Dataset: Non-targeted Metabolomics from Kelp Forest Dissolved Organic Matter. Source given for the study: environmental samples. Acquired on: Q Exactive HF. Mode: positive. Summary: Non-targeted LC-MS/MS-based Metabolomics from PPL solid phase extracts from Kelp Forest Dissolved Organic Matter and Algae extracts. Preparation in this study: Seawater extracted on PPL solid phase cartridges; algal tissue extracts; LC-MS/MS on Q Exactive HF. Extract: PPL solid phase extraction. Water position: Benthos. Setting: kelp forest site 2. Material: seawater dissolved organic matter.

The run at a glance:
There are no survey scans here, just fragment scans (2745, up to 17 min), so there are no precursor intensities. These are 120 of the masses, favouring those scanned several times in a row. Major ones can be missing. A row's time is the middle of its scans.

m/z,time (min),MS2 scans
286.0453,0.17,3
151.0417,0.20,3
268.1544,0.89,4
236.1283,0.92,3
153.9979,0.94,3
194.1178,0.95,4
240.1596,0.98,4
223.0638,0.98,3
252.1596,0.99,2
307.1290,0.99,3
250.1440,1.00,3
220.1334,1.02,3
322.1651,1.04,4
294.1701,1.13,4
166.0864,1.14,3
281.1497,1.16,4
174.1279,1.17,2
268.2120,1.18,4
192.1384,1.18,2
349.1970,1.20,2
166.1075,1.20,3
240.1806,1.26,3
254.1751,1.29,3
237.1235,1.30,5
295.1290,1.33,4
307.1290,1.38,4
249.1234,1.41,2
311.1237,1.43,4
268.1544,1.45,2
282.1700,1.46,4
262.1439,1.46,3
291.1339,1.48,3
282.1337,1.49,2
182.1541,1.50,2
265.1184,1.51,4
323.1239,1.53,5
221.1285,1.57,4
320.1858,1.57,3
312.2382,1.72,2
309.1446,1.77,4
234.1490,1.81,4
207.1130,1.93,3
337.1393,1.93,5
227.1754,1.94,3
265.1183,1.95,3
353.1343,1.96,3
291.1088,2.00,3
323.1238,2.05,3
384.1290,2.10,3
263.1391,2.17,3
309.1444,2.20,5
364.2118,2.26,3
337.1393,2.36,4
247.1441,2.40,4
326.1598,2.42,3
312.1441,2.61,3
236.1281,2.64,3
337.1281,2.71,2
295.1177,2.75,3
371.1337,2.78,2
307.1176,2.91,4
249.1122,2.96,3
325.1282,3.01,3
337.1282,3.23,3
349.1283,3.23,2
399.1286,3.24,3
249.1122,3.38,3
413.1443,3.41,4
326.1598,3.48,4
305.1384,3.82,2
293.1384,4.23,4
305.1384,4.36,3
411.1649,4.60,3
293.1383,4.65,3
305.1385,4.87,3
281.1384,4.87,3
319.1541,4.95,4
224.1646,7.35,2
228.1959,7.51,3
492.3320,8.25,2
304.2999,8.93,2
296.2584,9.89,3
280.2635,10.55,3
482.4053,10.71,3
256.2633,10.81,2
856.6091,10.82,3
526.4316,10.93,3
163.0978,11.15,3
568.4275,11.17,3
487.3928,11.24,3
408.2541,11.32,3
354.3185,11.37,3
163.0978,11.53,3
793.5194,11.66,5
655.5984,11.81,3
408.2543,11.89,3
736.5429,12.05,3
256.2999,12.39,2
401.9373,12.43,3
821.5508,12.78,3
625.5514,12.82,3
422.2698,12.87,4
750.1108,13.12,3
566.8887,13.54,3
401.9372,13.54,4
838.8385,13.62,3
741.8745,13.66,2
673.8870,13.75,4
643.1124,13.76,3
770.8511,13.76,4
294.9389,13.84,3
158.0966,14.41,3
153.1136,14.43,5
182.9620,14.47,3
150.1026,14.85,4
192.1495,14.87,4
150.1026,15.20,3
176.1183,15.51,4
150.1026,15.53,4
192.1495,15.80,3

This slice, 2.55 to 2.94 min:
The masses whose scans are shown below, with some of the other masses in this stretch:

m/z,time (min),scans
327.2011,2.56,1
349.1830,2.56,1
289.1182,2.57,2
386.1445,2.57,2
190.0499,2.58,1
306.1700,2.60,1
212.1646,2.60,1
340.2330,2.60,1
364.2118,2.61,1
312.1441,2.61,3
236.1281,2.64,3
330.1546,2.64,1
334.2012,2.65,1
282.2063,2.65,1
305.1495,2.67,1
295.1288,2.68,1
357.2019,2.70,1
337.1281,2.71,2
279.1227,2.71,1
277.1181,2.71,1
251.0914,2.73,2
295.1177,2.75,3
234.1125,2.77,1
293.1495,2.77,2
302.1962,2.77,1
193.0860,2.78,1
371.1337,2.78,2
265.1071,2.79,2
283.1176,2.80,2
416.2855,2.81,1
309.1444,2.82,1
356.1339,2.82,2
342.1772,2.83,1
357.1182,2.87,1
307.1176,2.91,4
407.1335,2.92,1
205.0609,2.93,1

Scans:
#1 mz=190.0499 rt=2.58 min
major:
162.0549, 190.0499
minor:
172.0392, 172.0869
Ion C10H8NO3+, likely [M+H]+ of C10H7NO3; structure open.
Fragment ions: 162.0549 C9H8NO2+ (CO lost) | 172.0392 C10H6NO2+ (H2O lost) | 190.0499 C10H8NO3+ (precursor)
Structure candidates for C10H7NO3 [M+H]+, most likely first: Kynurenic acid, O=C(O)c1cc(=O)c2ccccc2[nH]1, p=0.21 | 8-hydroxy-2-quinolinecarboxylic acid, O=C(O)c1ccc2cccc(O)c2n1, p=0.06 | other, p=0.73

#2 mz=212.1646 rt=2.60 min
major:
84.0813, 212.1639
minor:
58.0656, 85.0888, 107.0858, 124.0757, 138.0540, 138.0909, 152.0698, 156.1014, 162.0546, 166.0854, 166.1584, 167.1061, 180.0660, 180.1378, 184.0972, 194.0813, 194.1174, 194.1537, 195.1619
Composition C12H22NO2+; not identified further.
Fragment ions: 84.0813 C5H10N+ | 107.0858 C8H11+ | 124.0757 C7H10NO+ (C5H12O lost) | 194.1537 C12H20NO+ (H2O lost) | 212.1639 C12H22NO2+ (precursor)

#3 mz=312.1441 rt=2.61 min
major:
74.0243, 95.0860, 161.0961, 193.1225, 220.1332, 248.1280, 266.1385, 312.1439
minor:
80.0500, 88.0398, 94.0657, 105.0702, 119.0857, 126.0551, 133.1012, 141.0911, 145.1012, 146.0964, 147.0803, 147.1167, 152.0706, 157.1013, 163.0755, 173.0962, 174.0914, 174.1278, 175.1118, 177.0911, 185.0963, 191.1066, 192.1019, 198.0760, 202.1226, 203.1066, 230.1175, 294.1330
C15H21NO6, seen as [M+H]+. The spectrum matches 3-Pyrrolidineacetic acid, 2-carboxy-4-[(1Z,3E,5R)-5-carboxy-1-methyl-1,3-hexadien-1-yl]-, (2S,3S,4S)-, C(=CC(C)C(=O)O)C=C(C)C1CNC(C(=O)O)C1CC(=O)O (MSI level 2). A positional isomer or stereoisomer could give the same spectrum.
Fragment ions: 74.0243 C2H4NO2+ | 80.0500 C5H6N+ | 88.0398 C3H6NO2+ | 94.0657 C6H8N+ | 95.0860 C7H11+ | 105.0702 C8H9+ | 119.0857 C9H11+ | 126.0551 C6H8NO2+ | 133.1012 C10H13+ | 141.0911 C8H13O2+ from *C(C)=CC=CC(C)C(=O)O | 145.1012 C11H13+ | 146.0964 C10H12N+ | 147.0803 C10H11O+ | 147.1167 C11H15+ | 152.0706 C8H10NO2+ | 157.1013 C12H13+ | 161.0961 C11H13O+ | 163.0755 C10H11O2+ | 173.0962 C12H13O+ | 174.1278 C12H16N+ | 175.1118 C12H15O+ | 177.0911 C11H13O2+ | 185.0963 C13H13O+ | 191.1066 C12H15O2+ | 192.1019 C11H14NO2+ | 193.1225 C12H17O2+ | 198.0760 C9H12NO4+ | 202.1226 C13H16NO+ | 203.1066 C13H15O2+ | 220.1332 C13H18NO2+ (C2H4O4 lost) | 230.1175 C14H16NO2+ | 248.1280 C14H18NO3+ (CH2O2 + H2O lost) | 312.1439 C15H22NO6+ (precursor)

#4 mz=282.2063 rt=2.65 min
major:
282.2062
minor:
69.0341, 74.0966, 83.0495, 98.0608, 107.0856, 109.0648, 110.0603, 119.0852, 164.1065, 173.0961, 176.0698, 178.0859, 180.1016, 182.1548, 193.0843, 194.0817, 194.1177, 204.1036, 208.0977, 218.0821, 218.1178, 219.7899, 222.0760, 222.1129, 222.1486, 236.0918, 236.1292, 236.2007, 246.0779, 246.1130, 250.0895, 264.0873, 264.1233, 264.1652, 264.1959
Composition C16H28NO3+; not identified further.
Fragment ions: 69.0341 C4H5O+ | 74.0966 C4H12N+ | 83.0495 C5H7O+ | 98.0608 C5H8NO+ | 107.0856 C8H11+ | 109.0648 C7H9O+ | 110.0603 C6H8NO+ | 119.0852 C9H11+ | 180.1016 C10H14NO2+ | 182.1548 C11H20NO+ | 194.1177 C11H16NO2+ (C5H12O lost) | 222.1486 C13H20NO2+ (C3H8O lost) | 236.2007 C15H26NO+ (CH2O2 lost) | 264.1959 C16H26NO2+ (H2O lost) | 282.2062 C16H28NO3+ (precursor)

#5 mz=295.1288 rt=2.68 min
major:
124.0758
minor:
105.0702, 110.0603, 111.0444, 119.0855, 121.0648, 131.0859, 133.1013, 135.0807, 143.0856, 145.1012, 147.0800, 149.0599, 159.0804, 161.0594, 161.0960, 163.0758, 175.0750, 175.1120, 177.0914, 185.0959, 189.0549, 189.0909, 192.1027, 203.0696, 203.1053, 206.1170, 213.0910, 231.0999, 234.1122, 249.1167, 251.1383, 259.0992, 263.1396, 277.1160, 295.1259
Composition C14H19N2O5+; not identified further.
Fragment ions: 105.0702 C8H9+ | 110.0603 C6H8NO+ | 111.0444 C6H7O2+ | 119.0855 C9H11+ | 121.0648 C8H9O+ | 124.0758 C7H10NO+ | 131.0859 C10H11+ | 133.1013 C10H13+ | 135.0807 C9H11O+ | 143.0856 C11H11+ | 145.1012 C11H13+ | 147.0800 C10H11O+ | 149.0599 C9H9O2+ | 159.0804 C11H11O+ | 161.0594 C10H9O2+ | 161.0960 C11H13O+ | 163.0758 C10H11O2+ | 175.0750 C11H11O2+ | 175.1120 C12H15O+ | 177.0914 C11H13O2+ | 185.0959 C13H13O+ | 189.0549 C11H9O3+ | 189.0909 C12H13O2+ | 192.1027 C11H14NO2+

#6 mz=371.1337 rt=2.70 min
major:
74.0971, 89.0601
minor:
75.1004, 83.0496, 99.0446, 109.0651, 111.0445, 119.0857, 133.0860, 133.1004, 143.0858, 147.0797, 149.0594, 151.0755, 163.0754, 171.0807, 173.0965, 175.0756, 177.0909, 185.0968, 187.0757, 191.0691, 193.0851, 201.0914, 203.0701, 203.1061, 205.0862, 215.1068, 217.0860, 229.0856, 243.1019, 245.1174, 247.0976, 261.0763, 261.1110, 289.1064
Ion C17H23O9+, likely [M+H]+ of C17H22O9; structure open.
Fragment ions: 83.0496 C5H7O+ | 89.0601 C4H9O2+ | 99.0446 C5H7O2+ | 109.0651 C7H9O+ | 111.0445 C6H7O2+ | 119.0857 C9H11+ | 133.0860 C6H13O3+ | 143.0858 C11H11+ | 149.0594 C9H9O2+ | 151.0755 C9H11O2+ | 163.0754 C10H11O2+ | 171.0807 C12H11O+ | 173.0965 C12H13O+ | 175.0756 C11H11O2+ | 177.0909 C11H13O2+ | 185.0968 C13H13O+ | 187.0757 C12H11O2+ | 201.0914 C13H13O2+ | 203.0701 C12H11O3+ | 205.0862 C12H13O3+ | 215.1068 C14H15O2+ | 217.0860 C13H13O3+ | 243.1019 C15H15O3+ | 245.1174 C15H17O3+ | 247.0976 C14H15O4+ | 261.0763 C14H13O5+

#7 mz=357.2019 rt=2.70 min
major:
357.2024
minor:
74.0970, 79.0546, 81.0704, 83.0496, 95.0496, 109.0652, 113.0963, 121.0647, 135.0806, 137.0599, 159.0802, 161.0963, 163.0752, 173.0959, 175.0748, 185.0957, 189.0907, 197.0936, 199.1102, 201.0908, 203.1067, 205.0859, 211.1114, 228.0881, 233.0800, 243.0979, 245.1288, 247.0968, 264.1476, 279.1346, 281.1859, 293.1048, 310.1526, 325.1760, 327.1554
Ion formula probably C17H29N2O6+. Another ion of the same compound would help confirm this.
Fragment ions: 74.0970 C4H12N+ | 79.0546 C6H7+ | 81.0704 C6H9+ | 83.0496 C5H7O+ | 95.0496 C6H7O+ | 109.0652 C7H9O+ | 113.0963 C7H13O+ | 121.0647 C8H9O+ | 135.0806 C9H11O+ | 137.0599 C8H9O2+ | 159.0802 C11H11O+ | 161.0963 C11H13O+ | 163.0752 C10H11O2+ | 173.0959 C12H13O+ | 185.0957 C13H13O+ | 189.0907 C12H13O2+ | 197.0936 C9H13N2O3+ | 228.0881 C10H14NO5+ | 243.0979 C10H15N2O5+ | 245.1288 C14H17N2O2+ | 247.0968 C14H15O4+ | 264.1476 C14H20N2O3+• | 279.1346 C14H19N2O4+ | 281.1859 C15H25N2O3+ (C2H4O3 lost) | 310.1526 C15H22N2O5+• | 325.1760 C16H25N2O5+ (CH4O lost) | 327.1554 C15H23N2O6+ (C2H6 lost) | 357.2024 C17H29N2O6+ (precursor)

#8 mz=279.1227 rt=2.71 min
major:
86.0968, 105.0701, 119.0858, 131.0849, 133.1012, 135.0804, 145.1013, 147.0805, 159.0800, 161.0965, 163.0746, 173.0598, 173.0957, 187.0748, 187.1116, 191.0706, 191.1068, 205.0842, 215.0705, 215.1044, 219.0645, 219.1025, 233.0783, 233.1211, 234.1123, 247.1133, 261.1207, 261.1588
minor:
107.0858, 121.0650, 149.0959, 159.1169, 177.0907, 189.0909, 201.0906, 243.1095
Mass differences fit C2H4O2 to 219.1025, C5H8O4 to 147.0805. Small ions: 159.1169 C12H15+, 147.0805 C10H11O+, 145.1013 C11H13+, 135.0804 C9H11O+, 133.1012 C10H13+, 121.0650 C8H9O+, 119.0858 C9H11+, 107.0858 C8H11+, 105.0701 C8H9+, 86.0968 C5H12N+. Commonly read as 86.0968 (leucine or isoleucine immonium), though other structures fit.

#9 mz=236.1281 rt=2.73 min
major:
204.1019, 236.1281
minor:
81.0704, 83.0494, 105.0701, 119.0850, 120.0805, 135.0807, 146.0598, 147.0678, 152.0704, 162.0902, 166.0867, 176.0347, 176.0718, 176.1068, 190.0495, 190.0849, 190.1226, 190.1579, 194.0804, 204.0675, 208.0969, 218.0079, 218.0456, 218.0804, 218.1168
Composition C13H18NO3+; not identified further.
Fragment ions: 105.0701 C8H9+ | 146.0598 C9H8NO+ (C4H10O2 lost) | 176.0718 C10H10NO2+ (C3H8O lost) | 176.1068 C11H14NO+ (C2H4O2 lost) | 190.1226 C12H16NO+ (CH2O2 lost) | 204.1019 C12H14NO2+ (CH4O lost) | 208.0969 C11H14NO3+ (C2H4 lost) | 236.1281 C13H18NO3+ (precursor)

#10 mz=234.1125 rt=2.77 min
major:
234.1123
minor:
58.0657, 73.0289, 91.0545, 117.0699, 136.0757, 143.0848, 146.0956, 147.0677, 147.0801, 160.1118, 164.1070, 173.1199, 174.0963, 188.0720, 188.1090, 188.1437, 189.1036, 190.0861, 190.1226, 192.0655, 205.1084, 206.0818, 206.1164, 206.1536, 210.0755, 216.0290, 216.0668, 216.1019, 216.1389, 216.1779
Composition C13H16NO3+; not identified further.
Fragment ions: 58.0657 C3H8N+ | 73.0289 C3H5O2+ | 91.0545 C7H7+ | 117.0699 C9H9+ | 136.0757 C8H10NO+ (C5H6O2 lost) | 147.0801 C10H11O+ (C3H5NO2 lost) | 160.1118 C11H14N+ (C2H2O3 lost) | 164.1070 C10H14NO+ (C3H2O2 lost) | 188.0720 C11H10NO2+ (C2H6O lost) | 190.0861 C11H12NO2+ (C2H4O lost) | 190.1226 C12H16NO+ (CO2 lost) | 192.0655 C10H10NO3+ (C3H6 lost) | 206.0818 C11H12NO3+ (C2H4 lost) | 216.1019 C13H14NO2+ (H2O lost) | 234.1123 C13H16NO3+ (precursor)

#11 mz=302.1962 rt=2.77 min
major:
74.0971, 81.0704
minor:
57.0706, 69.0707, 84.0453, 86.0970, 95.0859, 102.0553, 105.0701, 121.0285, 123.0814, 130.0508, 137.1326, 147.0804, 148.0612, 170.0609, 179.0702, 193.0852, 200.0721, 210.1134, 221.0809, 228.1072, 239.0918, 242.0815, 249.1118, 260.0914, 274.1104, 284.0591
Ion C15H28NO5+, likely [M+H]+ of C15H27NO5; structure open.
Fragment ions: 57.0706 C4H9+ | 69.0707 C5H9+ | 74.0971 C4H12N+ | 81.0704 C6H9+ | 84.0453 C4H6NO+ | 86.0970 C5H12N+ | 95.0859 C7H11+ | 102.0553 C4H8NO2+ | 105.0701 C8H9+ | 121.0285 C7H5O2+ | 123.0814 C8H11O+ | 130.0508 C5H8NO3+ | 137.1326 C10H17+ | 147.0804 C10H11O+ | 148.0612 C5H10NO4+

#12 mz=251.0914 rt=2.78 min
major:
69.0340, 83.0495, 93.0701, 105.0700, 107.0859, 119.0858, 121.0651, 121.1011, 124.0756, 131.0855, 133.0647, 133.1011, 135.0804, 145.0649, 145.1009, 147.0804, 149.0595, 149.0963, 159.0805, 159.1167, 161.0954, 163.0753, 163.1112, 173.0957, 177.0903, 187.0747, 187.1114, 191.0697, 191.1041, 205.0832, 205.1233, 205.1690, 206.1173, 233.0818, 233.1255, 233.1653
Composition C13H15O5+; not identified further.
Fragment ions: 69.0340 C4H5O+ | 83.0495 C5H7O+ | 93.0701 C7H9+ | 105.0700 C8H9+ | 107.0859 C8H11+ | 119.0858 C9H11+ | 121.0651 C8H9O+ | 121.1011 C9H13+ | 131.0855 C10H11+ | 133.0647 C9H9O+ | 133.1011 C10H13+ | 135.0804 C9H11O+ | 145.0649 C10H9O+ | 145.1009 C11H13+ | 147.0804 C10H11O+ | 149.0595 C9H9O2+ | 149.0963 C10H13O+ | 159.0805 C11H11O+ (C2H4O4 lost) | 163.0753 C10H11O2+ (C3H4O3 lost) | 233.0818 C13H13O4+ (H2O lost)

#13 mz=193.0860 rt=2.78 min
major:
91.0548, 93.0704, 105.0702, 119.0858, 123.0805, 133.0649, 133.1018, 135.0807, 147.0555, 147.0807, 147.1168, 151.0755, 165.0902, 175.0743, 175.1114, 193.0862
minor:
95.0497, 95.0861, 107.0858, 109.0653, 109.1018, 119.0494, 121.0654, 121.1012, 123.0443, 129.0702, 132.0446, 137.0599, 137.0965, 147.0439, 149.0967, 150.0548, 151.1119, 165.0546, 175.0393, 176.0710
Composition C11H13O3+; not identified further.
Fragment ions: 91.0548 C7H7+ | 93.0704 C7H9+ | 95.0497 C6H7O+ (C5H6O2 lost) | 95.0861 C7H11+ (C4H2O3 lost) | 105.0702 C8H9+ (C3H4O3 lost) | 107.0858 C8H11+ (C3H2O3 lost) | 109.0653 C7H9O+ (C4H4O2 lost) | 109.1018 C8H13+ (C3O3 lost) | 119.0494 C8H7O+ (C3H6O2 lost) | 119.0858 C9H11+ (C2H2O3 lost) | 121.0654 C8H9O+ (C3H4O2 lost) | 121.1012 C9H13+ (C2O3 lost) | 123.0443 C7H7O2+ (C4H6O lost) | 123.0805 C8H11O+ (C3H2O2 lost) | 129.0702 C10H9+ (CH2O2 + H2O lost) | 133.0649 C9H9O+ (C2H4O2 lost) | 135.0807 C9H11O+ (C2H2O2 lost) | 137.0599 C8H9O2+ (C3H4O lost) | 137.0965 C9H13O+ (C2O2 lost) | 147.0439 C9H7O2+ (C2H6O lost) | 147.0807 C10H11O+ (CH2O2 lost) | 149.0967 C10H13O+ (CO2 lost) | 151.0755 C9H11O2+ (C2H2O lost) | 165.0546 C9H9O3+ (C2H4 lost) | 193.0862 C11H13O3+ (precursor)

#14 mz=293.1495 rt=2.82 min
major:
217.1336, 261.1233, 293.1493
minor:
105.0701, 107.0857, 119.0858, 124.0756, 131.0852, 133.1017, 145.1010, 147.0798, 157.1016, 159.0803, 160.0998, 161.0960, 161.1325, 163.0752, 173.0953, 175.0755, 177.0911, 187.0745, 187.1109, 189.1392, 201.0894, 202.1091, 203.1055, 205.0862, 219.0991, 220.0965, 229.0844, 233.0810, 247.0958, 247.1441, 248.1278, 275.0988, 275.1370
Composition C15H21N2O4+; not identified further.
Fragment ions: 124.0756 C7H10NO+ | 131.0852 C10H11+ | 133.1017 C10H13+ | 145.1010 C11H13+ | 159.0803 C11H11O+ | 161.0960 C11H13O+ | 189.1392 C12H17N2+ | 217.1336 C13H17N2O+ (C2H4O3 lost) | 247.1441 C14H19N2O2+ (CH2O2 lost) | 261.1233 C14H17N2O3+ (CH4O lost) | 293.1493 C15H21N2O4+ (precursor)

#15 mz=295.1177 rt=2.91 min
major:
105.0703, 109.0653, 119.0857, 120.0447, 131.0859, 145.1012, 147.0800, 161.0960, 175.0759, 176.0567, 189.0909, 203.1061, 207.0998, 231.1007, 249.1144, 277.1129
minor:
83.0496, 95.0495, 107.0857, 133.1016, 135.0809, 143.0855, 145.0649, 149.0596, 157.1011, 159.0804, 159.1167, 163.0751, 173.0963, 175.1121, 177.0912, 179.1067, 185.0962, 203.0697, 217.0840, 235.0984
Ion C15H19O6+, likely [M+H]+ of C15H18O6; structure open.
Fragment ions: 83.0496 C5H7O+ | 95.0495 C6H7O+ | 105.0703 C8H9+ | 107.0857 C8H11+ | 109.0653 C7H9O+ | 119.0857 C9H11+ | 131.0859 C10H11+ | 133.1016 C10H13+ | 135.0809 C9H11O+ | 143.0855 C11H11+ | 145.0649 C10H9O+ | 145.1012 C11H13+ | 147.0800 C10H11O+ | 149.0596 C9H9O2+ | 157.1011 C12H13+ | 159.0804 C11H11O+ | 159.1167 C12H15+ | 161.0960 C11H13O+ | 163.0751 C10H11O2+ | 173.0963 C12H13O+ | 175.0759 C11H11O2+ | 175.1121 C12H15O+ | 177.0912 C11H13O2+ | 179.1067 C11H15O2+ | 185.0962 C13H13O+ | 189.0909 C12H13O2+

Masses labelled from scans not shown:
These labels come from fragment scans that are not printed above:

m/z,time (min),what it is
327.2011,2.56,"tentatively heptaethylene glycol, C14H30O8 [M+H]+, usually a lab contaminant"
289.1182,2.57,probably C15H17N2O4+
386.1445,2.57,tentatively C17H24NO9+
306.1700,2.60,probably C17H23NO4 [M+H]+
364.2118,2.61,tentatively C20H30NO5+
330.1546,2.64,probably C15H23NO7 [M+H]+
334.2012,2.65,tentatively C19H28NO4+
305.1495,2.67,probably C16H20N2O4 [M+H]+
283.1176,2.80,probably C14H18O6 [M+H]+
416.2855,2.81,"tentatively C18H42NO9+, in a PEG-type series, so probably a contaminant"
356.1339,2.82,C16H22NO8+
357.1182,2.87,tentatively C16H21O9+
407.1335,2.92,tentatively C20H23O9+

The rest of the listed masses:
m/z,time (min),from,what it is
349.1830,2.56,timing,"probably [M+Na]+ of the molecule that gives 327.2011 (tentatively heptaethylene glycol), usually a lab contaminant"
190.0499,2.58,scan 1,probably C10H7NO3 [M+H]+
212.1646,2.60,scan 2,C12H22NO2+
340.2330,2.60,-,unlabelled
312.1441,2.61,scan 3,"putatively 3-Pyrrolidineacetic acid, 2-carboxy-4-[(1Z,3E,5R)-5-carboxy-1-methyl-1,3-hexadien-1-yl]-, (2S,3S,4S)-, C15H21NO6 [M+H]+"
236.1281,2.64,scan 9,C13H18NO3+
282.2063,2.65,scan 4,C16H28NO3+
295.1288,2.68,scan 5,C14H19N2O5+
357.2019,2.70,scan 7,tentatively C17H29N2O6+
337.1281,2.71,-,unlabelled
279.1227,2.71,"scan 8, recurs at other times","unlabelled (perhaps background, or a peak's tail)"
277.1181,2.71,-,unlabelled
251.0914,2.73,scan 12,C13H15O5+
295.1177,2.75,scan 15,probably C15H18O6 [M+H]+
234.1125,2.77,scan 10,C13H16NO3+
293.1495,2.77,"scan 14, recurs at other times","C15H21N2O4+ (perhaps background, or a peak's tail)"
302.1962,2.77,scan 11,probably C15H27NO5 [M+H]+
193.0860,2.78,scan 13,C11H13O3+
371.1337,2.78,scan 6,probably C17H22O9 [M+H]+
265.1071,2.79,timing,probably [M+H-H2O]+ of the molecule that gives 283.1176 (C14H18O6)
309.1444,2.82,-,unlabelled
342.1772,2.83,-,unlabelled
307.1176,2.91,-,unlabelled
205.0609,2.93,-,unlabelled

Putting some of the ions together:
- At 2.56 min, 2 masses probably come from one molecule, tentatively heptaethylene glycol (C14H30O8), usually a lab contaminant: 327.2011 [M+H]+ and 349.1830 [M+Na]+.
- At 2.80 min, 2 masses probably come from one molecule, C14H18O6: 283.1176 [M+H]+ and 265.1071 [M+H-H2O]+.